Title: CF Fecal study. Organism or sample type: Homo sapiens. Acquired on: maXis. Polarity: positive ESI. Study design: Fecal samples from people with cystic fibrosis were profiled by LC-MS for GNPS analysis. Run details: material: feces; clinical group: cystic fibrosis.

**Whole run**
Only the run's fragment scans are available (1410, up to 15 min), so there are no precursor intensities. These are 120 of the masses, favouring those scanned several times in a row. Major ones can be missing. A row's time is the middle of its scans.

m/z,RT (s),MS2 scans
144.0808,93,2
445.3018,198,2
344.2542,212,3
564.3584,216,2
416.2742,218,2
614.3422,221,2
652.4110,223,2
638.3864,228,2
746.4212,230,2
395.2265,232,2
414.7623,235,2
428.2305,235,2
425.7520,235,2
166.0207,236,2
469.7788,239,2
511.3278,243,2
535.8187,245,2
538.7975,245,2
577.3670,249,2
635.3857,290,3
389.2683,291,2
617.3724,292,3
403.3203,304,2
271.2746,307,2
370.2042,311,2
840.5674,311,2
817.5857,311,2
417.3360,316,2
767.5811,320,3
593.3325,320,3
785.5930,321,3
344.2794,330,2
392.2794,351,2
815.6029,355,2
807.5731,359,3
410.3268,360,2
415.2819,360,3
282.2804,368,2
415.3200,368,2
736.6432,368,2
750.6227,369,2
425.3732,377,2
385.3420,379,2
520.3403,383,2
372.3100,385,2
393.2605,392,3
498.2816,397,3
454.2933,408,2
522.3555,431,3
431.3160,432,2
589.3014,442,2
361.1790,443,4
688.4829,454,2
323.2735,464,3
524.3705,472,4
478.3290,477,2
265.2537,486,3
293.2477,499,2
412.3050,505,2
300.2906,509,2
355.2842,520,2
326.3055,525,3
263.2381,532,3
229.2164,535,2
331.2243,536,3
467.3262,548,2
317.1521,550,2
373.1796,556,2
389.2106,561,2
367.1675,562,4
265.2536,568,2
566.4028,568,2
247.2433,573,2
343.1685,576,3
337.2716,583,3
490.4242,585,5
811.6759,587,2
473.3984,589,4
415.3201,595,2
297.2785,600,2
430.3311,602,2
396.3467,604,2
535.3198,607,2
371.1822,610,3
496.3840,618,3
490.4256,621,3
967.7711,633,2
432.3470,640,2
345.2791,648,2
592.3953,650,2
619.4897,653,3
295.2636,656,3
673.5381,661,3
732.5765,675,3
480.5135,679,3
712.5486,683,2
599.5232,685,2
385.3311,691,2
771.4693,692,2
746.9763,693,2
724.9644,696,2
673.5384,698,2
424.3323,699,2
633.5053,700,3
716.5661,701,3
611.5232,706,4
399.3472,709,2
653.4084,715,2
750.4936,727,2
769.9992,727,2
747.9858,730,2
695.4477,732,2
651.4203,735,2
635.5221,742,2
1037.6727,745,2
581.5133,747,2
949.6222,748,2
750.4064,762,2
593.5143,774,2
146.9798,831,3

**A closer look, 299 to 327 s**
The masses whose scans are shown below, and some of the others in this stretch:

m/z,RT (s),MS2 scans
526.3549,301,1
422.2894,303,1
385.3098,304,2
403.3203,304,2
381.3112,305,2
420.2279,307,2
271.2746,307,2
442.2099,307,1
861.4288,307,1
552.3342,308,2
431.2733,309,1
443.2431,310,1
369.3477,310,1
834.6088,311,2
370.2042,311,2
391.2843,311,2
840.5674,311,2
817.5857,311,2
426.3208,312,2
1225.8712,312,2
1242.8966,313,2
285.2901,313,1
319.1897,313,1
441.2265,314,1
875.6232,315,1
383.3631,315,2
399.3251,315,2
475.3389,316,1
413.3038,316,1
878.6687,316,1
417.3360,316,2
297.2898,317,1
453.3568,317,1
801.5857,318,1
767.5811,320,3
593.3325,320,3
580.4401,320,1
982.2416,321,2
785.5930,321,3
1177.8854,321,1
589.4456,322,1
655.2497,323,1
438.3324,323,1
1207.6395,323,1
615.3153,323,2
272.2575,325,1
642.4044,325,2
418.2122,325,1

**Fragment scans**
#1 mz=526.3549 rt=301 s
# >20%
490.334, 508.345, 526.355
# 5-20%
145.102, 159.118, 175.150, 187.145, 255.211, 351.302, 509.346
Likely formula C29H51NO5S ([M+H]+, ion C29H52NO5S+). Class: Steroids and steroid derivatives.
Fragment ions: 526.355: C29H52NO5S+ (precursor); 508.345: C29H50NO4S+; 490.334: C29H48NO3S+; 351.302: C26H39+; 255.211: C19H27+; 145.102: C11H13+

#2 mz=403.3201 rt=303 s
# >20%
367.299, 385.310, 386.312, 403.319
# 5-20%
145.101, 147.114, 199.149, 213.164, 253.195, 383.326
Composition C26H43O3+; not identified further. A better scan would help confirm this.
Chance of each structure for C26H46O5 [M+H-2H2O]+: CC(CCC(O)CCO)C1CCC2C3C(O)CC4CC(O)CCC4(C)C3CC(O)C12C (14%); not listed (86%)
Fragment ions: 403.319: C26H43O3+ (precursor); 385.310: C26H41O2+; 367.299: C26H39O+; 213.164: C16H21+; 199.149: C15H19+; 145.101: C11H13+

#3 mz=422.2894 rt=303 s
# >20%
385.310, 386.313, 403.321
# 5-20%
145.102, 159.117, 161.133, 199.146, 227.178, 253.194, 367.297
Composition C24H40NO5+; not identified further. A better scan would help confirm this. Much of the strong signal is not assigned to this ion.

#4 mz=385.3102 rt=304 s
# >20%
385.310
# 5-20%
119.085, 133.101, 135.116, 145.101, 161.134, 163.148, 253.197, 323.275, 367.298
Composition C26H41O2+; not identified further.
Fragment ions: 385.310: C26H41O2+ (precursor); 367.298: C26H39O+; 163.148: C12H19+; 145.101: C11H13+; 135.116: C10H15+; 133.101: C10H13+; 119.085: C9H11+

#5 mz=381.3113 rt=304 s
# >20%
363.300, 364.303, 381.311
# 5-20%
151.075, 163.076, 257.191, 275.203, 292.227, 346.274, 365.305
Ion formula probably C22H41N2O3+.
Fragment ions: 381.311: C22H41N2O3+ (precursor); 363.300: C22H39N2O2+; 346.274: C22H36NO2+; 292.227: C18H30NO2+; 163.076: C10H11O2+; 151.075: C9H11O2+

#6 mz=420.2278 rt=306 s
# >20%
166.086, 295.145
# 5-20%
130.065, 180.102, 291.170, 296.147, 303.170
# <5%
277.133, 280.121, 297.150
Ion formula probably C25H30N3O3+.
Fragment ions: 303.170: C17H23N2O3+; 295.145: C18H19N2O2+; 291.170: C16H23N2O3+; 180.102: C10H14NO2+; 166.086: C9H12NO2+; 130.065: C9H8N+

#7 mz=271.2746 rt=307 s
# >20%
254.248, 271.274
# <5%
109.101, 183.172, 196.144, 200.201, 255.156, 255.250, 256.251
Neutral formula C16H34N2O ([M+H]+); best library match putrescine-C12:0, SMILES N(CCCCN)C(=O)CCCCCCCCCCC. Chain, branch and double-bond positions are not determined.
Fragment ions: 271.274: C16H35N2O+ (precursor); 254.248: C16H32NO+; 200.201: C12H26NO+; 109.101: C8H13+

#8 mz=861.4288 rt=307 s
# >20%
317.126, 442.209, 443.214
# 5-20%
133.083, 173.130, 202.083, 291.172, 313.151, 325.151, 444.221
Ion formula probably C50H58N6NaO6+.
Fragment ions: 291.172: C19H24NaO+

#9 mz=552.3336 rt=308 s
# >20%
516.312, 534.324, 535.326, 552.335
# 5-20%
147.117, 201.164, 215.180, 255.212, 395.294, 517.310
Ion formula probably C34H42N5O2+.
Fragment ions: 552.335: C34H42N5O2+ (precursor); 534.324: C34H40N5O+; 516.312: C34H38N5+; 255.212: C19H27+; 215.180: C16H23+; 201.164: C15H21+; 147.117: C11H15+

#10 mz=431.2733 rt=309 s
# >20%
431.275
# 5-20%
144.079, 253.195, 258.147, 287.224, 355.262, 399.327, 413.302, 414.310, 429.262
Unassigned.

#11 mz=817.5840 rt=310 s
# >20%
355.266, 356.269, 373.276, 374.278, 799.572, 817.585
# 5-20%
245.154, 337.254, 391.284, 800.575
Composition C48H81O10+; not identified further.

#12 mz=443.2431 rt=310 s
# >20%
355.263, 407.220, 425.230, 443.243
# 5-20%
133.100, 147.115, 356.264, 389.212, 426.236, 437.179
Composition C26H35O6+; not identified further.

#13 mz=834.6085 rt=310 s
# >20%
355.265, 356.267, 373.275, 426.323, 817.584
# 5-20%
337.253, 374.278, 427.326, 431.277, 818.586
Composition C48H84NO10+; not identified further. Class: Steroids and steroid derivatives.
Fragment ions: 817.584: C48H81O10+; 431.277: C26H39O5+; 426.323: C24H44NO5+; 373.275: C24H37O3+; 337.253: C24H33O+

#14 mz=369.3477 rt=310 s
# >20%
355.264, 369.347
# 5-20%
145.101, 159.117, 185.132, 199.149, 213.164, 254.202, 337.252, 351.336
Neutral losses: H2O to 351.336. By mass alone: 159.117 C12H15+, 145.101 C11H13+.

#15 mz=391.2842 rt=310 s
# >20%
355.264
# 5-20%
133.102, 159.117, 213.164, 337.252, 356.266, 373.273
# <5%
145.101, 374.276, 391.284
Composition C24H39O4+; not identified further. Class: Steroids and steroid derivatives.
Fragment ions: 391.284: C24H39O4+ (precursor); 373.273: C24H37O3+; 355.264: C24H35O2+; 337.252: C24H33O+; 213.164: C16H21+; 159.117: C12H15+; 145.101: C11H13+

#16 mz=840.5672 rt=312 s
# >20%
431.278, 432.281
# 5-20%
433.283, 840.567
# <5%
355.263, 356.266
Ion formula probably C48H80NaO10+. The selected precursor is its M+1 isotope peak.

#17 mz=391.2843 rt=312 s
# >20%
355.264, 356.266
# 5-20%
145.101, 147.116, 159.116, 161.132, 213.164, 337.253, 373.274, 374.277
Composition C24H39O4+; not identified further. Class: Steroids and steroid derivatives.
Fragment ions: 373.274: C24H37O3+; 355.264: C24H35O2+; 337.253: C24H33O+; 213.164: C16H21+; 161.132: C12H17+; 159.116: C12H15+; 147.116: C11H15+; 145.101: C11H13+

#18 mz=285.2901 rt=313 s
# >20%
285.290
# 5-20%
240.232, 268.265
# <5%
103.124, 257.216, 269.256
Likely formula C17H36N2O ([M+H]+, ion C17H37N2O+).
Fragment ions: 285.290: C17H37N2O+ (precursor); 268.265: C17H34NO+; 240.232: C15H30NO+

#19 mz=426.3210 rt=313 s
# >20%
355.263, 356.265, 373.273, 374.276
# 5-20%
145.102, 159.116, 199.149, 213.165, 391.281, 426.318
Neutral formula C24H40O5 ([M+NH4]+); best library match cholic acid, SMILES C12CC(O)C3(C)C(C(C)CCC(=O)O)CCC3C1C(O)CC1CC(O)CCC12C. A positional isomer or stereoisomer could give the same spectrum. (Steroids and steroid derivatives).
Fragment ions: 426.318: C24H44NO5+ (precursor); 373.273: C24H37O3+; 355.263: C24H35O2+; 213.165: C16H21+; 199.149: C15H19+; 159.116: C12H15+

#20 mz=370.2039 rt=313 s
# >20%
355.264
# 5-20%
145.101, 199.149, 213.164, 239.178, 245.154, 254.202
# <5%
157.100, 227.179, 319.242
Ion formula probably C19H32NO4S+. A better scan would help confirm this. Much of the strong signal is not assigned to this ion.

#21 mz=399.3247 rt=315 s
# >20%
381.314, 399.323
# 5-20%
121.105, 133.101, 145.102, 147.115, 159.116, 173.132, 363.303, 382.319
Composition C27H43O2+; not identified further. Class: Steroids and steroid derivatives.
Chance of each structure: Calcitriol, C=C1C(=CC=C2CCCC3(C)C2CCC3C(C)CCCC(C)(C)O)CC(O)CC1O as [M+H-H2O]+ (20%); Secalciferol, C=C1CCC(O)CC1=CC=C1CCCC2(C)C1CCC2C(C)CCC(O)C(C)(C)O as [M+H-H2O]+ (10%); C=C1C(=CC=C2C=CCC3(C)C2CCC3C(C)CCCC(C)(C)O)CCCC1O as [M+H]+ (5%); Tacalcitol, C=C1C(=CC=C2CCCC3(C)C2CCC3C(C)CCC(O)C(C)C)CC(O)CC1O as [M+H-H2O]+ (4%); not listed (61%)
Fragment ions: 399.323: C27H43O2+ (precursor); 381.314: C27H41O+; 363.303: C27H39+; 173.132: C13H17+; 159.116: C12H15+; 145.102: C11H13+; 133.101: C10H13+

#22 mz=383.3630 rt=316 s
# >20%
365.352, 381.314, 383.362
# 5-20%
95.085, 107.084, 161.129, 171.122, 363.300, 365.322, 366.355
Ion formula probably C23H47N2O2+. A better scan would help confirm this.

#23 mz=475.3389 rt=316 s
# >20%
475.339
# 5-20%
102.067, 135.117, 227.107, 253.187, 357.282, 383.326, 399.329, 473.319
Composition C27H48NaO5+; not identified further. Another ion of the same compound would help confirm this.

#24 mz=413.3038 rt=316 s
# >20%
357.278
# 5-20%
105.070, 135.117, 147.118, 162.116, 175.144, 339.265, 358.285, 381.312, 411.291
Ion formula probably C25H42NaO3+. Class: Steroids and steroid derivatives.
Chance of each structure for C25H42O3 [M+Na]+: CC(=O)CCC(C)C1CCC2C3C(O)CC4CC(O)CCC4(C)C3CCC12C (44%); not listed (56%)
Fragment ions: 357.278: C24H37O2+; 339.265: C22H36NaO+; 147.118: C11H15+; 135.117: C10H15+; 105.070: C8H9+

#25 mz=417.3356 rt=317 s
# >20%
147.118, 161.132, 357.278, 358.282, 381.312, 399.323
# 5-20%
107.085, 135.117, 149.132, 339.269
Composition C27H45O3+; not identified further. Class: Steroids and steroid derivatives.
Fragment ions: 357.278: C24H37O2+; 339.269: C24H35O+; 161.132: C12H17+; 149.132: C11H17+; 135.117: C10H15+; 107.085: C8H11+

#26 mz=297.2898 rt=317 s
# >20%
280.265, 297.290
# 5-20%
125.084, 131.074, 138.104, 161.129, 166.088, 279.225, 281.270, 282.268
Likely formula C18H36N2O ([M+H]+, ion C18H37N2O+).
Fragment ions: 297.290: C18H37N2O+ (precursor); 280.265: C18H34NO+

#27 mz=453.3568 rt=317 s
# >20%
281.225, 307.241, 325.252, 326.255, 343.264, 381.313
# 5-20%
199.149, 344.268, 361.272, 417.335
Composition C27H49O5+; not identified further. Much of the strong signal is not assigned to this ion.

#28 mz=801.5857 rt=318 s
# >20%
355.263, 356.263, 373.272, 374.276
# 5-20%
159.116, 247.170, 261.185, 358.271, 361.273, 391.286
By mass alone: 159.116 C12H15+.

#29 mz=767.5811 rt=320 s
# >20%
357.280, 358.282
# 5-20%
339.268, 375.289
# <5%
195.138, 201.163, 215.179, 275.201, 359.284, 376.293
Composition C48H79O7+; not identified further. Class: Steroids and steroid derivatives.
Fragment ions: 375.289: C24H39O3+; 357.280: C24H37O2+; 339.268: C24H35O+; 201.163: C15H21+

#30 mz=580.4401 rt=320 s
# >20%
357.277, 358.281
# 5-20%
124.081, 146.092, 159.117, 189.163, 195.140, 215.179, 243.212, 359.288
By mass alone: 159.117 C12H15+.

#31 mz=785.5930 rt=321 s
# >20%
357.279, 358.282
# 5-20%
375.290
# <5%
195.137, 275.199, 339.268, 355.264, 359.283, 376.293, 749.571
Composition C48H81O8+; not identified further. Class: Steroids and steroid derivatives.
Fragment ions: 375.290: C24H39O3+; 357.279: C24H37O2+

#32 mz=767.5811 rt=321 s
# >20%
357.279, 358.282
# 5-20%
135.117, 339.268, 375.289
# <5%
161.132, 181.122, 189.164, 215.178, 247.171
Composition C48H79O7+; not identified further. Class: Steroids and steroid derivatives.
Fragment ions: 375.289: C24H39O3+; 357.279: C24H37O2+; 339.268: C24H35O+; 189.164: C14H21+; 161.132: C12H17+; 135.117: C10H15+

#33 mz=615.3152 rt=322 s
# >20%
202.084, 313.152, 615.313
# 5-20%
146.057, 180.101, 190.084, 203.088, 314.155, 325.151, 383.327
Likely Urobilinogen, CCC1=C(C)C(Cc2[nH]c(Cc3[nH]c(CC4NC(=O)C(C)=C4CC)c(C)c3CCC(=O)O)c(CCC(=O)O)c2C)NC1=O (C33H44N4O6, [M+Na]+). Class: Tetrapyrroles and derivatives.
Chance of each structure for C33H44N4O6 [M+Na]+: Urobilinogen, CCC1=C(C)C(Cc2[nH]c(Cc3[nH]c(CC4NC(=O)C(C)=C4CC)c(C)c3CCC(=O)O)c(CCC(=O)O)c2C)NC1=O (70%); CCC1=C(C)C(Cc2[nH]c(Cc3[nH]c(CC4NC(=O)C(CC)=C4C)c(C)c3CCC(=O)O)c(CCC(=O)O)c2C)NC1=O (8%); not listed (22%)
Fragment ions: 615.313: C33H44N4NaO6+ (precursor); 202.084: C10H13NNaO2+; 190.084: C9H13NNaO2+; 180.101: C10H14NO2+; 146.057: C7H9NNaO+

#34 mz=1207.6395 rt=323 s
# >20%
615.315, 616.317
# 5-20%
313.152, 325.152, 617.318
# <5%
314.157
Elutes with scan 33, and the two masses fit one molecule, C33H44N4O6, as [M+Na]+ there and [2M+Na]+ here. So this ion is probably C66H88N8NaO12+.

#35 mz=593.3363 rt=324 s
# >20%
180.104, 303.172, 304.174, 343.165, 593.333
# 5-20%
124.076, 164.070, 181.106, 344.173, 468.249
Elutes with scan 33, and together they fit one molecule, C33H44N4O6, as [M+Na]+ there and [M+H]+ here. So this ion is probably C33H45N4O6+.
Chance of each structure for C33H44N4O6 [M+H]+: Urobilinogen, CCC1=C(C)C(Cc2[nH]c(Cc3[nH]c(CC4NC(=O)C(C)=C4CC)c(C)c3CCC(=O)O)c(CCC(=O)O)c2C)NC1=O (47%); CCC1=C(C)C(Cc2[nH]c(Cc3[nH]c(CC4NC(=O)C(CC)=C4C)c(C)c3CCC(=O)O)c(CCC(=O)O)c2C)NC1=O (14%); not listed (39%)
Fragment ions: 593.333: C33H45N4O6+ (precursor); 468.249: C26H34N3O5+; 344.173: C19H24N2O4+•; 343.165: C19H23N2O4+; 303.172: C20H21N3+•; 164.070: C9H10NO2+; 124.076: C7H10NO+

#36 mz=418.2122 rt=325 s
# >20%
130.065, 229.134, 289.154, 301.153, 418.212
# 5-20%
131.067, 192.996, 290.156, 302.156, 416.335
Likely formula C25H27N3O3 ([M+H]+, ion C25H28N3O3+).
Fragment ions: 418.212: C25H28N3O3+ (precursor); 289.154: C16H21N2O3+; 229.134: C14H17N2O+; 130.065: C9H8N+

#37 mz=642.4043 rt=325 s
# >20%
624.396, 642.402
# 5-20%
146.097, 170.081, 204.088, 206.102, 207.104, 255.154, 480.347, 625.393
By mass alone: 170.081 C8H12NO3+.

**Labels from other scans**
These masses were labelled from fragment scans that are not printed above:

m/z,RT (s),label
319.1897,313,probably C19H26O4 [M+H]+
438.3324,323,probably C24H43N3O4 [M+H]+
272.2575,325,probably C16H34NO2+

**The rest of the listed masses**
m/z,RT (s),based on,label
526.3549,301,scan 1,probably C29H51NO5S [M+H]+
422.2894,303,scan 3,probably C24H40NO5+ (the spectrum may be mixed)
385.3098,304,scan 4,C26H41O2+
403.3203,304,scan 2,probably C26H43O3+
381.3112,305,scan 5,tentatively C22H41N2O3+
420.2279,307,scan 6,tentatively C25H30N3O3+
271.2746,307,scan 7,"putatively putrescine-C12:0 or an isomer, C16H34N2O [M+H]+"
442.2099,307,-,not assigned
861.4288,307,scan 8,tentatively C50H58N6NaO6+
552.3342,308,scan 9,tentatively C34H42N5O2+
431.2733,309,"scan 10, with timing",probably [M+Na]+ of the molecule that gives 426.3208 (putatively cholic acid)
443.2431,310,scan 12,probably C26H35O6+
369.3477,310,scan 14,not assigned
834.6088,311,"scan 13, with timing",probably [2M+NH4]+ of the molecule that gives 426.3208 (putatively cholic acid)
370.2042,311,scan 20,tentatively C19H32NO4S+ (the spectrum may be mixed)
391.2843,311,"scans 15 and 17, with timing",probably [M+H-H2O]+ of the molecule that gives 426.3208 (putatively cholic acid)
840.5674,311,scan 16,perhaps an isotope peak of C48H80NaO10+
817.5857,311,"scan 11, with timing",probably [2M+H]+ of the molecule that gives 426.3208 (putatively cholic acid)
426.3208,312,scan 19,"putatively cholic acid, C24H40O5 [M+NH4]+"
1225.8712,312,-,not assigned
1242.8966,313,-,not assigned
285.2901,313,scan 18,probably C17H36N2O [M+H]+
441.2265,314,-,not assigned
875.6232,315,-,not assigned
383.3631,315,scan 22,tentatively C23H47N2O2+
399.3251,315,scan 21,C27H43O2+
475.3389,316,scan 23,probably C27H48NaO5+
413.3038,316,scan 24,tentatively C25H42NaO3+
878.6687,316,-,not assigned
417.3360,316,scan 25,C27H45O3+
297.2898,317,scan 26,probably C18H36N2O [M+H]+
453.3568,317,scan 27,probably C27H49O5+ (the spectrum may be mixed)
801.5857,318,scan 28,not assigned
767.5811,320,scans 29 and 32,C48H79O7+
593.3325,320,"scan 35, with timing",probably [M+H]+ of the molecule that gives 615.3153 (likely Urobilinogen)
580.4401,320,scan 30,not assigned
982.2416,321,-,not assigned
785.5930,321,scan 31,C48H81O8+
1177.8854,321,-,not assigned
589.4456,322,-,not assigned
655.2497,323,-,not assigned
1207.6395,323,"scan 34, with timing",probably [2M+Na]+ of the molecule that gives 615.3153 (likely Urobilinogen)
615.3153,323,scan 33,"likely Urobilinogen, C33H44N4O6 [M+Na]+"
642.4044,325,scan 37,not assigned
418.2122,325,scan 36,probably C25H27N3O3 [M+H]+

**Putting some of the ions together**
- At 312 s, 5 masses probably come from one molecule, putatively cholic acid (C24H40O5): 426.3208 [M+NH4]+, 431.2733 [M+Na]+, 391.2843 [M+H-H2O]+, 817.5857 [2M+H]+ and 834.6088 [2M+NH4]+.
- At 323 s, 3 masses probably come from one molecule, likely Urobilinogen (C33H44N4O6): 615.3153 [M+Na]+, 593.3325 [M+H]+ and 1207.6395 [2M+Na]+.